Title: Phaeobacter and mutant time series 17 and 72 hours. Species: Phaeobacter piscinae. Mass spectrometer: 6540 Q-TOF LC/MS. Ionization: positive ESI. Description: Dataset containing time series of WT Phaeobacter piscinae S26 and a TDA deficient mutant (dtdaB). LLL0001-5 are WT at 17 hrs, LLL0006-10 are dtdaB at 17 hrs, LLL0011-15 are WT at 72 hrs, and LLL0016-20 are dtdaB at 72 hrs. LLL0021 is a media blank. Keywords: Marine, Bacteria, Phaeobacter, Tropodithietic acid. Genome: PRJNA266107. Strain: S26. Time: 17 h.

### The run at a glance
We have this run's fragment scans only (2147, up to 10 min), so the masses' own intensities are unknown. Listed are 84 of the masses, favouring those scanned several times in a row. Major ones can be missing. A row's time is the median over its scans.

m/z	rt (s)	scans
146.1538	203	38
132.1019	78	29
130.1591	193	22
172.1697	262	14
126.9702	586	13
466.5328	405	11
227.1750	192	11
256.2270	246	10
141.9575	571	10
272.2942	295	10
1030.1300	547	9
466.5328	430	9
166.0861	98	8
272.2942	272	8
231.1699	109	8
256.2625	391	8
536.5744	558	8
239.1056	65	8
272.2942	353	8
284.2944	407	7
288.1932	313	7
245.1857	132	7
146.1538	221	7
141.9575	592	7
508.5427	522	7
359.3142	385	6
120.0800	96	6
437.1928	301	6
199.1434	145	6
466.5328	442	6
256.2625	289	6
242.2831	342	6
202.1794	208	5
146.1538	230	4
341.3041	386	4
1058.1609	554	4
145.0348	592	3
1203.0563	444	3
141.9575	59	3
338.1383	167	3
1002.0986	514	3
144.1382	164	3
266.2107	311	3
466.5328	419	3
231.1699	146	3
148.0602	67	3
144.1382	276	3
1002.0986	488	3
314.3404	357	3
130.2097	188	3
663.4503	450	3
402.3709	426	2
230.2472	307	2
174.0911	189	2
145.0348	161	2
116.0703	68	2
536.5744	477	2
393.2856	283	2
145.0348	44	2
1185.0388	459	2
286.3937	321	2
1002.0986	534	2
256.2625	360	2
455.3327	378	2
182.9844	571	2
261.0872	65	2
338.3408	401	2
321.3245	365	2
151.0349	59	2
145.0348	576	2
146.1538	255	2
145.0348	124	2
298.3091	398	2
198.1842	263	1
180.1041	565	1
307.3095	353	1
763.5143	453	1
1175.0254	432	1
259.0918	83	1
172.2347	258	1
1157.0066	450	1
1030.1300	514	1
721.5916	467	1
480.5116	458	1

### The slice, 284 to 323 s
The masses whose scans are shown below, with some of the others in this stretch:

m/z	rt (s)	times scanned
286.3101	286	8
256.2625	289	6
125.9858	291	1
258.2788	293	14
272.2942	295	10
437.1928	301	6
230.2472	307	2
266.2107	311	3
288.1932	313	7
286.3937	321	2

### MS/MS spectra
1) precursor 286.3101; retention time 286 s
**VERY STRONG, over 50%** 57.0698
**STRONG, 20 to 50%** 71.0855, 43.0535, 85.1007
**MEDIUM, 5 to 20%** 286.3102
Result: The ion is C18H40NO+. Estimated probability 1.00.
Annotated peaks:
m/z 286.3102 C18H40NO+ (precursor)
m/z 85.1007 C6H13+
m/z 71.0855 C5H11+
m/z 57.0698 C4H9+
m/z 43.0535 C3H7+

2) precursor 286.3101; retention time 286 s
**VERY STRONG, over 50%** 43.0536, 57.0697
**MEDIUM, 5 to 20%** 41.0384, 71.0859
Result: The ion is C18H40NO+. Estimated probability 0.93.
Annotated peaks:
m/z 71.0859 C5H11+
m/z 57.0697 C4H9+
m/z 43.0536 C3H7+
m/z 41.0384 C3H5+

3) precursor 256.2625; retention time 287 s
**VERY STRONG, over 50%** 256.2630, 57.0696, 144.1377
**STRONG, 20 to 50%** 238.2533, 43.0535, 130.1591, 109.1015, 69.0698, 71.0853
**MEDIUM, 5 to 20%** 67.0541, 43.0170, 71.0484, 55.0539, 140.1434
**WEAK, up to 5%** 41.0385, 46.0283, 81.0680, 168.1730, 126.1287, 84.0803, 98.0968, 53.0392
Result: C16H34NO+; most likely C16H33NO as [M+H]+. No structure assigned. Estimated probability 0.96.
Annotated peaks:
m/z 256.2630 C16H34NO+ (precursor)
m/z 238.2533 C16H32N+ (loss of H2O)
m/z 144.1377 C8H18NO+
m/z 140.1434 C9H18N+
m/z 130.1591 C8H20N+
m/z 109.1015 C8H13+
m/z 98.0968 C6H12N+
m/z 84.0803 C5H10N+
m/z 71.0853 C5H11+
m/z 71.0484 C4H7O+
m/z 69.0698 C5H9+
m/z 67.0541 C5H7+
m/z 57.0696 C4H9+
m/z 55.0539 C4H7+
m/z 53.0392 C4H5+
m/z 46.0283 CH4NO+
m/z 43.0535 C3H7+
m/z 43.0170 C2H3O+
m/z 41.0385 C3H5+

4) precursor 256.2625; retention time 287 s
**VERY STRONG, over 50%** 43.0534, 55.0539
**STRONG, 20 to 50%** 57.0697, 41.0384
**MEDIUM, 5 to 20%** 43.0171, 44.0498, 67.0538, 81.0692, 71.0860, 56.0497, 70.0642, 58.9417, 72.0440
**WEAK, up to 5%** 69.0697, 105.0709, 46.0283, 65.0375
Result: C16H34NO+; most likely C16H33NO as [M+H]+. No structure assigned. Estimated probability 0.98.
Annotated peaks:
m/z 81.0692 C6H9+
m/z 72.0440 C3H6NO+
m/z 71.0860 C5H11+
m/z 70.0642 C4H8N+
m/z 69.0697 C5H9+
m/z 67.0538 C5H7+
m/z 65.0375 C5H5+
m/z 57.0697 C4H9+
m/z 56.0497 C3H6N+
m/z 55.0539 C4H7+
m/z 46.0283 CH4NO+
m/z 44.0498 C2H6N+
m/z 43.0534 C3H7+
m/z 43.0171 C2H3O+
m/z 41.0384 C3H5+

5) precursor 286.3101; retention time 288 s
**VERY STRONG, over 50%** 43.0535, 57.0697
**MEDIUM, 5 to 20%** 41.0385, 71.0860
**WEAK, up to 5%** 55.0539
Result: The ion is C18H40NO+. Estimated probability 0.93.
Annotated peaks:
m/z 71.0860 C5H11+
m/z 57.0697 C4H9+
m/z 55.0539 C4H7+
m/z 43.0535 C3H7+
m/z 41.0385 C3H5+

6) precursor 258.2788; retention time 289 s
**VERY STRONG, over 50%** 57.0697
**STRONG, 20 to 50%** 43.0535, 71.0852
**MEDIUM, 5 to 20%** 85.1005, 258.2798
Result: The ion is C16H36NO+. Estimated probability 0.99.
Annotated peaks:
m/z 258.2798 C16H36NO+ (precursor)
m/z 85.1005 C6H13+
m/z 71.0852 C5H11+
m/z 57.0697 C4H9+
m/z 43.0535 C3H7+

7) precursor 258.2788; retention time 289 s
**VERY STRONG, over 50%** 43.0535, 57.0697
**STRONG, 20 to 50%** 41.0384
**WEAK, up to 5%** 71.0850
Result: The ion is C16H36NO+. Estimated probability 0.96.
Annotated peaks:
m/z 71.0850 C5H11+
m/z 57.0697 C4H9+
m/z 43.0535 C3H7+
m/z 41.0384 C3H5+

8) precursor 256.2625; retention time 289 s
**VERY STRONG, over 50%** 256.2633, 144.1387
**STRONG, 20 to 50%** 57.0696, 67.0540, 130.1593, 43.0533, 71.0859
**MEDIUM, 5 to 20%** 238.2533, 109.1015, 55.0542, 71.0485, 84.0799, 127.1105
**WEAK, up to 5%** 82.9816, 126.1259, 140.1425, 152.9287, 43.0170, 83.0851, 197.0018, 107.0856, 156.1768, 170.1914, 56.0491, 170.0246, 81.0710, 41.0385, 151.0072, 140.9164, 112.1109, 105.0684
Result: C16H34NO+; most likely C16H33NO as [M+H]+. No structure assigned. Estimated probability 0.98.
Annotated peaks:
m/z 256.2633 C16H34NO+ (precursor)
m/z 238.2533 C16H32N+ (loss of H2O)
m/z 144.1387 C8H18NO+
m/z 140.1425 C9H18N+
m/z 130.1593 C8H20N+
m/z 127.1105 C8H15O+
m/z 112.1109 C7H14N+
m/z 109.1015 C8H13+
m/z 107.0856 C8H11+
m/z 84.0799 C5H10N+
m/z 83.0851 C6H11+
m/z 71.0859 C5H11+
m/z 71.0485 C4H7O+
m/z 67.0540 C5H7+
m/z 57.0696 C4H9+
m/z 56.0491 C3H6N+
m/z 55.0542 C4H7+
m/z 43.0533 C3H7+
m/z 43.0170 C2H3O+
m/z 41.0385 C3H5+

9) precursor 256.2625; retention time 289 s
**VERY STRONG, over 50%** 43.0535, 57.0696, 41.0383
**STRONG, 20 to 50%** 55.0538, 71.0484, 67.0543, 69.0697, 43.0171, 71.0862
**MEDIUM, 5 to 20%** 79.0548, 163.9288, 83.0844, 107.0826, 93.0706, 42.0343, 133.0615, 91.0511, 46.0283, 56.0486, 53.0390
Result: The ion is C16H34NO+. Estimated probability 1.00.
Annotated peaks:
m/z 93.0706 C7H9+
m/z 83.0844 C6H11+
m/z 79.0548 C6H7+
m/z 71.0862 C5H11+
m/z 71.0484 C4H7O+
m/z 69.0697 C5H9+
m/z 67.0543 C5H7+
m/z 57.0696 C4H9+
m/z 56.0486 C3H6N+
m/z 55.0538 C4H7+
m/z 53.0390 C4H5+
m/z 46.0283 CH4NO+
m/z 43.0535 C3H7+
m/z 43.0171 C2H3O+
m/z 42.0343 C2H4N+
m/z 41.0383 C3H5+

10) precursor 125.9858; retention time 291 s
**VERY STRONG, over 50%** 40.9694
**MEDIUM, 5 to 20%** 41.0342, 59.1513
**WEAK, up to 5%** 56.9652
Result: Reads as inorganic or metal-containing ion. A better scan would help confirm this. Estimated probability 0.65.

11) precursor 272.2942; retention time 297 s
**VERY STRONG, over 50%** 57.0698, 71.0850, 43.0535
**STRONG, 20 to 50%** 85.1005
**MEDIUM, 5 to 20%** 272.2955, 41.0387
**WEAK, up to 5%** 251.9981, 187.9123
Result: The ion is C17H38NO+. Estimated probability 1.00.
Annotated peaks:
m/z 272.2955 C17H38NO+ (precursor)
m/z 85.1005 C6H13+
m/z 71.0850 C5H11+
m/z 57.0698 C4H9+
m/z 43.0535 C3H7+
m/z 41.0387 C3H5+

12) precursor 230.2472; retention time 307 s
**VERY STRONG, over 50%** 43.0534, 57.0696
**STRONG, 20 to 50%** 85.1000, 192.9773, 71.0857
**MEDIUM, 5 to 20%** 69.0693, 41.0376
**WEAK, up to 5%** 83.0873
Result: The ion is C14H32NO+. Estimated probability 1.00.
Annotated peaks:
m/z 85.1000 C6H13+
m/z 71.0857 C5H11+
m/z 69.0693 C5H9+
m/z 57.0696 C4H9+
m/z 43.0534 C3H7+
m/z 41.0376 C3H5+

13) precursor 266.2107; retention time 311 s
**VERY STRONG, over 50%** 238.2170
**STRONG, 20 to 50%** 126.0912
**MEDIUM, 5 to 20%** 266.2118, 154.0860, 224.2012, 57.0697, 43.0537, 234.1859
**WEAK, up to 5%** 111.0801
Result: The ion is C16H28NO2+. Estimated probability 0.99.
Annotated peaks:
m/z 266.2118 C16H28NO2+ (precursor)
m/z 238.2170 C15H28NO+ (loss of CO)
m/z 234.1859 C15H24NO+ (loss of CH4O)
m/z 224.2012 C14H26NO+ (loss of C2H2O)
m/z 154.0860 C8H12NO2+
m/z 126.0912 C7H12NO+
m/z 111.0801 C7H11O+
m/z 57.0697 C4H9+
m/z 43.0537 C3H7+

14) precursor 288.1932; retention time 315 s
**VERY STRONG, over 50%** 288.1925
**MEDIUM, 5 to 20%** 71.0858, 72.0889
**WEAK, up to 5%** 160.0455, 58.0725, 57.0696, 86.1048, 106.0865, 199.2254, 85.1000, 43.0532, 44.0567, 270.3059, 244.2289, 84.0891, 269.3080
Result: The ion is C16H27NNaO2+. This ion alone may not settle the call.

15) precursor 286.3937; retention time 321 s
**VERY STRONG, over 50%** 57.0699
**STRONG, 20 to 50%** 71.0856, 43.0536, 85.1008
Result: By mass alone: 85.1008 C6H13+, 71.0856 C5H11+, 57.0699 C4H9+, 43.0536 C3H7+. No confident formula. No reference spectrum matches.

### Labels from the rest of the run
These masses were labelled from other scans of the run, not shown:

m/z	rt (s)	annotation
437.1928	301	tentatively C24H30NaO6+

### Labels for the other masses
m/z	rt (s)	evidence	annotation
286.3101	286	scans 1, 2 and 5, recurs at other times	C18H40NO+ (perhaps background, or a peak's tail)
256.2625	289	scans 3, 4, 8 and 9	probably C16H33NO [M+H]+
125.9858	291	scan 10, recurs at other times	probably an inorganic or metal-containing ion (perhaps background, or a peak's tail)
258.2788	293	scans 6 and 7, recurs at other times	C16H36NO+ (perhaps background, or a peak's tail)
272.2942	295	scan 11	C17H38NO+
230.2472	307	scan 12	C14H32NO+
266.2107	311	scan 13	C16H28NO2+
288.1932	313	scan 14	probably C16H27NNaO2+
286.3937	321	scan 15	no label